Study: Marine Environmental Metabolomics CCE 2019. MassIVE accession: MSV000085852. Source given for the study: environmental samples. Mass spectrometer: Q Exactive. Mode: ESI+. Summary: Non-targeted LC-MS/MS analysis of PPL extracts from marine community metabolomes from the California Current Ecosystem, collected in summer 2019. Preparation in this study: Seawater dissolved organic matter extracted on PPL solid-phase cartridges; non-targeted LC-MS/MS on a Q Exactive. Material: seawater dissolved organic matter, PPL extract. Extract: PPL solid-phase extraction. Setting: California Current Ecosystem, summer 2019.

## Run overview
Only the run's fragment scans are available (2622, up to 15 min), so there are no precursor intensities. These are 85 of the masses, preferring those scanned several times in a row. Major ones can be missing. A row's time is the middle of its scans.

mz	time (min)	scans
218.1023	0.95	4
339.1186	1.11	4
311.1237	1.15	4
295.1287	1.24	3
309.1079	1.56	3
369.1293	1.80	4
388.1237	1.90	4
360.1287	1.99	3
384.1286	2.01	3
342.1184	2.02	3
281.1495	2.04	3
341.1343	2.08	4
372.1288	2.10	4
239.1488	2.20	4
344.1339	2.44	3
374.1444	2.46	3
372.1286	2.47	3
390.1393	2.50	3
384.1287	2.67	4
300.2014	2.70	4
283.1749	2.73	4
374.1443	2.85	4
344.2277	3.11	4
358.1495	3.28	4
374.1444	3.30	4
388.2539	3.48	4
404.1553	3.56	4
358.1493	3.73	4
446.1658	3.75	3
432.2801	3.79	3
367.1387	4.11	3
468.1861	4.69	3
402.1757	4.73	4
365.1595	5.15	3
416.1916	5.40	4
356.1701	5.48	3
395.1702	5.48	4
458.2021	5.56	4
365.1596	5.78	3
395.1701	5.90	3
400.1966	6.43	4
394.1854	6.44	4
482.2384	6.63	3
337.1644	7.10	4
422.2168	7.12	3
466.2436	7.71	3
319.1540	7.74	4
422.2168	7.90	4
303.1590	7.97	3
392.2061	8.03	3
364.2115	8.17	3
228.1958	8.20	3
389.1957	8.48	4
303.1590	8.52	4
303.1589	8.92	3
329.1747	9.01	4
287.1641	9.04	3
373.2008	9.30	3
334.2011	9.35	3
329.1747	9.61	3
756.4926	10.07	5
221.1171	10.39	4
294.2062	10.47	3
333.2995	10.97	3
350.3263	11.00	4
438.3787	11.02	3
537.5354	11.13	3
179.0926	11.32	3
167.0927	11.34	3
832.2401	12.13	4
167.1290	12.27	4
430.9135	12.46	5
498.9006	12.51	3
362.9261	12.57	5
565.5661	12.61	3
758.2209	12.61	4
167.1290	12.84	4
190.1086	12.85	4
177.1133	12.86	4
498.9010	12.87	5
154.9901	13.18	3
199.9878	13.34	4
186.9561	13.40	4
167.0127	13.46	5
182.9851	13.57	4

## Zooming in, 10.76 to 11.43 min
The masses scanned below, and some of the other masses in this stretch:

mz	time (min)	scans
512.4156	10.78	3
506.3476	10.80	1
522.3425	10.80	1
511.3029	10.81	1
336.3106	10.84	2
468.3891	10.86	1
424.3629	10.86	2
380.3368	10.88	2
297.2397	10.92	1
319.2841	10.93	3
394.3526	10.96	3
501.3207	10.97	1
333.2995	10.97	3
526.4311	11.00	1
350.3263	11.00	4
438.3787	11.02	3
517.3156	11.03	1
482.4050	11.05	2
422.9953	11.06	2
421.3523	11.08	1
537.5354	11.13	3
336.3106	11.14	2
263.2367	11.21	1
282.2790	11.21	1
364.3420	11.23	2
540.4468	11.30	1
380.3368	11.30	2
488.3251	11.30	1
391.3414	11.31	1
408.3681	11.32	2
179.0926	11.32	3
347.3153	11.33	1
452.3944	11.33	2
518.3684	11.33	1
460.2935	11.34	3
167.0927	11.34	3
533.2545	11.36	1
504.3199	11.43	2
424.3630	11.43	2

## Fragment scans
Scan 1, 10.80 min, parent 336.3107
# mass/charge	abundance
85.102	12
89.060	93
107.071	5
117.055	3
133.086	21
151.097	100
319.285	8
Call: [M+NH4]+ of C18H38O4; probably Triethylene Glycol Monododecyl Ether, CCCCCCCCCCCCOCCOCCOCCO or a near isomer.
Annotated peaks: 85.102 = C6H13+; 107.071 = C4H11O3+; 151.097 = C6H15O4+; 319.285 = C18H39O4+

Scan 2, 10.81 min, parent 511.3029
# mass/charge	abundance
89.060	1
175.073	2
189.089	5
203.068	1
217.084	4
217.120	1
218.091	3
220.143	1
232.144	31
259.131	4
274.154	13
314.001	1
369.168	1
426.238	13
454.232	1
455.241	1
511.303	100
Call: Ion C29H44NaO6+, likely [M+Na]+ of C29H44O6; structure open. This ion alone may not settle the call.
Annotated peaks: 175.073 = C9H12NaO2+; 189.089 = C10H14NaO2+; 217.084 = C11H14NaO3+; 217.120 = C12H18NaO2+; 259.131 = C14H20NaO3+; 426.238 = C24H35NaO5+•; 455.241 = C25H36NaO6+; 511.303 = C29H44NaO6+ (precursor)

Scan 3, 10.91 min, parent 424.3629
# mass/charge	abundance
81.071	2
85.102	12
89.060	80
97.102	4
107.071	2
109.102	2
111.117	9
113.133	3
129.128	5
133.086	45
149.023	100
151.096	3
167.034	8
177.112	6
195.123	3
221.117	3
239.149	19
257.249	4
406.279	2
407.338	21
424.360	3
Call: The ion is C22H50NO6+. Class: Organooxygen compounds.
Annotated peaks: 85.102 = C6H13+; 97.102 = C7H13+; 111.117 = C8H15+; 129.128 = C8H17O+; 239.149 = C10H23O6+; 407.338 = C22H47O6+; 424.360 = C22H50NO6+ (precursor)

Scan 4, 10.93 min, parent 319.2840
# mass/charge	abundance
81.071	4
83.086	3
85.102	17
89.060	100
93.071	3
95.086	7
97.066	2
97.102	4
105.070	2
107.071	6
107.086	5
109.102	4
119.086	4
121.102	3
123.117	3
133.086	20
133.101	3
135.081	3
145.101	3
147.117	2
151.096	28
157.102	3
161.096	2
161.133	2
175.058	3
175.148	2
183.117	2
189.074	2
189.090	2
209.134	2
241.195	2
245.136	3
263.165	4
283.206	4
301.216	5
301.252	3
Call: Elutes with scan 1, and together they fit one molecule, C18H38O4, as [M+NH4]+ there and [M+H]+ here. [M+H]+ of C18H38O4; probably Triethylene Glycol Monododecyl Ether, CCCCCCCCCCCCOCCOCCOCCO or a near isomer. Class: Organooxygen compounds.
Annotated peaks: 81.071 = C6H9+; 85.102 = C6H13+; 95.086 = C7H11+; 107.071 = C4H11O3+; 107.086 = C8H11+; 119.086 = C9H11+; 151.096 = C6H15O4+

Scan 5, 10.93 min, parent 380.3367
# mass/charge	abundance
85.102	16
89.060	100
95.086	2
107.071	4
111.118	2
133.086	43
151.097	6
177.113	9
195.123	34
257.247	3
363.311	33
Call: [M+NH4]+ of C20H42O5; probably 3,6,9,12-Tetraoxatetracosan-1-ol, CCCCCCCCCCCCOCCOCCOCCOCCO or a near isomer.
Annotated peaks: 85.102 = C6H13+; 107.071 = C4H11O3+; 151.097 = C6H15O4+; 195.123 = C8H19O5+; 363.311 = C20H43O5+

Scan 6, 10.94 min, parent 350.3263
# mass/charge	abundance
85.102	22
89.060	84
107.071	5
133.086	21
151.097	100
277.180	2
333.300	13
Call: [M+NH4]+ of C19H40O4; a weak lead is 2-[2-(2-tridecoxyethoxy)ethoxy]ethanol, CCCCCCCCCCCCCOCCOCCOCCO or something close to it. Class: Organooxygen compounds.
Annotated peaks: 85.102 = C6H13+; 107.071 = C4H11O3+; 151.097 = C6H15O4+; 333.300 = C19H41O4+

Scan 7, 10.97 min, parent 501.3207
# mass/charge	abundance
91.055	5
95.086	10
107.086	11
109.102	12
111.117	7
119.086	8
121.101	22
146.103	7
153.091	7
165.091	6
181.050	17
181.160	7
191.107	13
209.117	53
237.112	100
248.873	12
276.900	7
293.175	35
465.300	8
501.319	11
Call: The ion is C30H45O6+.
Annotated peaks: 91.055 = C7H7+; 95.086 = C7H11+; 107.086 = C8H11+; 109.102 = C8H13+; 111.117 = C8H15+; 119.086 = C9H11+; 121.101 = C9H13+; 153.091 = C9H13O2+; 165.091 = C10H13O2+; 181.050 = C9H9O4+; 191.107 = C12H15O2+; 209.117 = C12H17O3+; 237.112 = C13H17O4+; 465.300 = C30H41O4+; 501.319 = C30H45O6+ (precursor)

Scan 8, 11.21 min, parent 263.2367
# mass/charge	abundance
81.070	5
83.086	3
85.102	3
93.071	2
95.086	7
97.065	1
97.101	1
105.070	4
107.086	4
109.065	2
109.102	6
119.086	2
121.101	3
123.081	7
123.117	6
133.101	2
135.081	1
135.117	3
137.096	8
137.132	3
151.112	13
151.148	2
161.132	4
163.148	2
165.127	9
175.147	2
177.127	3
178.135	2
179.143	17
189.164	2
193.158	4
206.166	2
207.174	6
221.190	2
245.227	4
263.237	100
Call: The ion is C18H31O+.
Annotated peaks: 81.070 = C6H9+; 83.086 = C6H11+; 85.102 = C6H13+; 93.071 = C7H9+; 95.086 = C7H11+; 97.065 = C6H9O+; 97.101 = C7H13+; 105.070 = C8H9+; 107.086 = C8H11+; 109.065 = C7H9O+; 109.102 = C8H13+; 119.086 = C9H11+; 121.101 = C9H13+; 123.081 = C8H11O+; 123.117 = C9H15+; 133.101 = C10H13+; 135.081 = C9H11O+; 135.117 = C10H15+; 137.096 = C9H13O+; 137.132 = C10H17+; 151.112 = C10H15O+; 151.148 = C11H19+; 161.132 = C12H17+; 163.148 = C12H19+; 165.127 = C11H17O+; 177.127 = C12H17O+; 179.143 = C12H19O+; 189.164 = C14H21+; 193.158 = C13H21O+; 206.166 = C14H22O+•; 207.174 = C14H23O+; 221.190 = C15H25O+; 245.227 = C18H29+; 263.237 = C18H31O+ (precursor)

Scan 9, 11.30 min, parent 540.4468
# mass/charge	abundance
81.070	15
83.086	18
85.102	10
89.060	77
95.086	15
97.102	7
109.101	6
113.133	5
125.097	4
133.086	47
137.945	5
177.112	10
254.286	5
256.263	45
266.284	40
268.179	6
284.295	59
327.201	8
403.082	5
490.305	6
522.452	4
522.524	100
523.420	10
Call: The ion is C28H62NO8+.
Annotated peaks: 81.070 = C6H9+; 83.086 = C6H11+; 85.102 = C6H13+; 95.086 = C7H11+; 97.102 = C7H13+; 109.101 = C8H13+; 113.133 = C8H17+; 125.097 = C8H13O+; 254.286 = C17H36N+; 256.263 = C16H34NO+; 284.295 = C18H38NO+

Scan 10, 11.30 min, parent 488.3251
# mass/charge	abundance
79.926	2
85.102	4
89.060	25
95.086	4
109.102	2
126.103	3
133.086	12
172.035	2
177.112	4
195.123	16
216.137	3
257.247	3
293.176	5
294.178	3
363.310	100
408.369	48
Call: Losses from the precursor: SO3 to 408.369. Small ions: 133.086 C6H13O3+, 89.060 C4H9O2+. Often a marker: 89.060 (polyethylene glycol unit); isomers are possible. Formula: undetermined. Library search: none.

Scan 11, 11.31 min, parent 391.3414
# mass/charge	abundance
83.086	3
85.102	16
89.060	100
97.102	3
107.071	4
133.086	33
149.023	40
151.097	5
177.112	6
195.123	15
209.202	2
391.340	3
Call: [M+H]+ of C22H46O5; probably 2-[2-[2-(2-tetradecoxyethoxy)ethoxy]ethoxy]ethanol, CCCCCCCCCCCCCCOCCOCCOCCOCCO or a near isomer.
Annotated peaks: 85.102 = C6H13+; 107.071 = C4H11O3+; 151.097 = C6H15O4+; 195.123 = C8H19O5+; 391.340 = C22H47O5+ (precursor)

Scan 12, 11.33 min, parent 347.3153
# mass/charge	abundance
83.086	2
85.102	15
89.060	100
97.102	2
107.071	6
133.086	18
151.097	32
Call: [M+H]+ of C20H42O4; probably 2-[2-(2-tetradecoxyethoxy)ethoxy]ethanol, CCCCCCCCCCCCCCOCCOCCOCCO or a near isomer.
Annotated peaks: 85.102 = C6H13+; 107.071 = C4H11O3+; 151.097 = C6H15O4+

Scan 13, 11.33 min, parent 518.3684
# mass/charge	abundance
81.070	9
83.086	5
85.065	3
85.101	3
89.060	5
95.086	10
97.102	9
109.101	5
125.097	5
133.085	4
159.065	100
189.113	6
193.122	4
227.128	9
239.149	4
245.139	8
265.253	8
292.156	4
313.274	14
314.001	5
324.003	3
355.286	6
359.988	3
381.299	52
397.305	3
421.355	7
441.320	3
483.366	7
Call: [M+NH4]+ of C27H48O8; a weak lead is 2,3-diacetyloxypropyl 12-acetyloxyoctadecanoate, CCCCCCC(CCCCCCCCCCC(=O)OCC(COC(C)=O)OC(C)=O)OC(C)=O or something close to it.
Annotated peaks: 81.070 = C6H9+; 83.086 = C6H11+; 95.086 = C7H11+; 97.102 = C7H13+; 109.101 = C8H13+; 125.097 = C8H13O+; 159.065 = C7H11O4+; 189.113 = C9H17O4+; 227.128 = C12H19O4+; 245.139 = C12H21O5+; 265.253 = C18H33O+; 313.274 = C19H37O3+; 355.286 = C21H39O4+; 421.355 = C23H49O6+
Possible structures for C27H48O8 [M+NH4]+ (probability): 2,3-diacetyloxypropyl 12-acetyloxyoctadecanoate, CCCCCCC(CCCCCCCCCCC(=O)OCC(COC(C)=O)OC(C)=O)OC(C)=O 23%; 2,3-diacetyloxypropyl 9-acetyloxyoctadecanoate, CCCCCCCCCC(CCCCCCCC(=O)OCC(COC(C)=O)OC(C)=O)OC(C)=O 8%; 2,3-diacetyloxypropyl 10-acetyloxyoctadecanoate, CCCCCCCCC(CCCCCCCCC(=O)OCC(COC(C)=O)OC(C)=O)OC(C)=O 8%; 1,3-diacetyloxypropan-2-yl 10-acetyloxyoctadecanoate, CCCCCCCCC(CCCCCCCCC(=O)OC(COC(C)=O)COC(C)=O)OC(C)=O 6%; 1,3-diacetyloxypropan-2-yl 9-acetyloxyoctadecanoate, CCCCCCCCCC(CCCCCCCC(=O)OC(COC(C)=O)COC(C)=O)OC(C)=O 5%; not listed 50%

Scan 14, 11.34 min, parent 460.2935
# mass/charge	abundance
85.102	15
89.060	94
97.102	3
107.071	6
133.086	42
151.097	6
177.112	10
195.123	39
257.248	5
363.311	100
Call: [M+NH4]+ of C20H42O8S; probably CCCCCCCCCCCCOCCOCCOCCOCCOS(=O)(=O)O or a near isomer. Class: Organic sulfuric acids and derivatives.
Annotated peaks: 85.102 = C6H13+; 89.060 = C4H9O2+; 107.071 = C4H11O3+; 133.086 = C6H13O3+; 151.097 = C6H15O4+; 177.112 = C8H17O4+; 195.123 = C8H19O5+; 257.248 = C16H33O2+; 363.311 = C20H43O5+

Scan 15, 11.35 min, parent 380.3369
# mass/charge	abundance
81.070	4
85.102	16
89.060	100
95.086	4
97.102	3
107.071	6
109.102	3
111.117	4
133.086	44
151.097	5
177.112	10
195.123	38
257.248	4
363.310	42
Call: [M+NH4]+ of C20H42O5; probably 3,6,9,12-Tetraoxatetracosan-1-ol, CCCCCCCCCCCCOCCOCCOCCOCCO or a near isomer. Class: Organooxygen compounds.
Annotated peaks: 85.102 = C6H13+; 107.071 = C4H11O3+; 151.097 = C6H15O4+; 195.123 = C8H19O5+; 363.310 = C20H43O5+

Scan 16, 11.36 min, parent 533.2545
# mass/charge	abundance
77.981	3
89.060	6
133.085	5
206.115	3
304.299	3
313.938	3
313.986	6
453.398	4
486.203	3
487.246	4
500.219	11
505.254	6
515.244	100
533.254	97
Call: Ion formula probably C33H33N4O3+. This ion alone may not settle the call.
Annotated peaks: 515.244 = C33H31N4O2+; 533.254 = C33H33N4O3+ (precursor)

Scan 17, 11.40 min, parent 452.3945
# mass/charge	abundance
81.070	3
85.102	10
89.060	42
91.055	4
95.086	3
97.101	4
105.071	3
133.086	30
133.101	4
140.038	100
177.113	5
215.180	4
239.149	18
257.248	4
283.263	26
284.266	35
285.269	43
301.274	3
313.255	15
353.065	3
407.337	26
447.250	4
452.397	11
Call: The ion is C24H54NO6+. A better scan would help confirm this. Some main peaks are unassigned, so the spectrum may be mixed.

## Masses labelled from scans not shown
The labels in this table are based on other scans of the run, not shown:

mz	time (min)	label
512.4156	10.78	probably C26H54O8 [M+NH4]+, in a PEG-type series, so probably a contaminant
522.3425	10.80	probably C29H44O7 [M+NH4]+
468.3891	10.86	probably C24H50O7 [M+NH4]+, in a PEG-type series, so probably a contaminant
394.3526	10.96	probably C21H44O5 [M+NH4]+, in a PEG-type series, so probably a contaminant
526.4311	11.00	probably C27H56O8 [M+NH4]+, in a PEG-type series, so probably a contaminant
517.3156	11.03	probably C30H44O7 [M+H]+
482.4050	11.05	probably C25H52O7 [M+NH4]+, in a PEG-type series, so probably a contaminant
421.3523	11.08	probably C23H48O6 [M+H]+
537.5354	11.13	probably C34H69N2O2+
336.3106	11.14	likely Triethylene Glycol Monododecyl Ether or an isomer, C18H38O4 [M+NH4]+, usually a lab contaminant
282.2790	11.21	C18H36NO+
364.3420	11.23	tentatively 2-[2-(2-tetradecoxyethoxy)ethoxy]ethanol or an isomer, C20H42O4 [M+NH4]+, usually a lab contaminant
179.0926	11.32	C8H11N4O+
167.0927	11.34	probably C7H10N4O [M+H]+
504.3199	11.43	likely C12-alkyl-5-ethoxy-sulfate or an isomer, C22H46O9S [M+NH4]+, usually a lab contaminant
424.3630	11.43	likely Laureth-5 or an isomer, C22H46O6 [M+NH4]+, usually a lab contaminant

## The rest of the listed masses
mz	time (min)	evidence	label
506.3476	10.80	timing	probably [M+NH4]+ of the molecule that gives 511.3029 (C29H44O6)
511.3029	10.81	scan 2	probably C29H44O6 [M+Na]+
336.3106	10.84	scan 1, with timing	probably [M+NH4]+ of the molecule that gives 319.2841 (likely Triethylene Glycol Monododecyl Ether or an isomer), usually a lab contaminant
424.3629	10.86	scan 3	C22H50NO6+, in a PEG-type series, so probably a contaminant
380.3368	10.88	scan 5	likely 3,6,9,12-Tetraoxatetracosan-1-ol or an isomer, C20H42O5 [M+NH4]+, usually a lab contaminant
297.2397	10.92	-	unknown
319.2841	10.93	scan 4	likely Triethylene Glycol Monododecyl Ether or an isomer, C18H38O4 [M+H]+, usually a lab contaminant
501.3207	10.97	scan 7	C30H45O6+
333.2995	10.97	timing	probably [M+H]+ of the molecule that gives 350.3263 (tentatively 2-[2-(2-tridecoxyethoxy)ethoxy]ethanol or an isomer), usually a lab contaminant
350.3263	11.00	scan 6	tentatively 2-[2-(2-tridecoxyethoxy)ethoxy]ethanol or an isomer, C19H40O4 [M+NH4]+, usually a lab contaminant
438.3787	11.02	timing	probably [M+NH4]+ of the molecule that gives 421.3523 (C23H48O6)
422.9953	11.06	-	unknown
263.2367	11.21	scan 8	C18H31O+
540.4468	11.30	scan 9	C28H62NO8+, in a PEG-type series, so probably a contaminant
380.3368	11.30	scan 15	likely 3,6,9,12-Tetraoxatetracosan-1-ol or an isomer, C20H42O5 [M+NH4]+, usually a lab contaminant
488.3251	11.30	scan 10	unknown
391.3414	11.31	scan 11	likely 2-[2-[2-(2-tetradecoxyethoxy)ethoxy]ethoxy]ethanol or an isomer, C22H46O5 [M+H]+, usually a lab contaminant
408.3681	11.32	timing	probably [M+NH4]+ of the molecule that gives 391.3414 (C22H46O5), usually a lab contaminant
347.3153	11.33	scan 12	likely 2-[2-(2-tetradecoxyethoxy)ethoxy]ethanol or an isomer, C20H42O4 [M+H]+, usually a lab contaminant
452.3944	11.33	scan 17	probably C24H54NO6+ (the spectrum may be mixed), in a PEG-type series, so probably a contaminant
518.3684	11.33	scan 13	tentatively 2,3-diacetyloxypropyl 12-acetyloxyoctadecanoate or an isomer, C27H48O8 [M+NH4]+
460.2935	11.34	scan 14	likely CCCCCCCCCCCCOCCOCCOCCOCCOS(=O)(=O)O or an isomer, C20H42O8S [M+NH4]+, usually a lab contaminant
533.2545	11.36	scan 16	tentatively C33H33N4O3+

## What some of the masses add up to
- At 10.81 min, 2 masses probably come from one molecule, C29H44O6: 511.3029 [M+Na]+ and 506.3476 [M+NH4]+.
- At 10.93 min, 2 masses probably come from one molecule, likely Triethylene Glycol Monododecyl Ether or an isomer (C18H38O4), usually a lab contaminant: 319.2841 [M+H]+ and 336.3106 [M+NH4]+.
- At 11.00 min, 2 masses probably come from one molecule, tentatively 2-[2-(2-tridecoxyethoxy)ethoxy]ethanol or an isomer (C19H40O4), usually a lab contaminant: 350.3263 [M+NH4]+ and 333.2995 [M+H]+.
- At 11.08 min, 2 masses probably come from one molecule, C23H48O6: 421.3523 [M+H]+ and 438.3787 [M+NH4]+.
- At 11.31 min, 2 masses probably come from one molecule, likely 2-[2-[2-(2-tetradecoxyethoxy)ethoxy]ethoxy]ethanol or an isomer (C22H46O5), usually a lab contaminant: 391.3414 [M+H]+ and 408.3681 [M+NH4]+.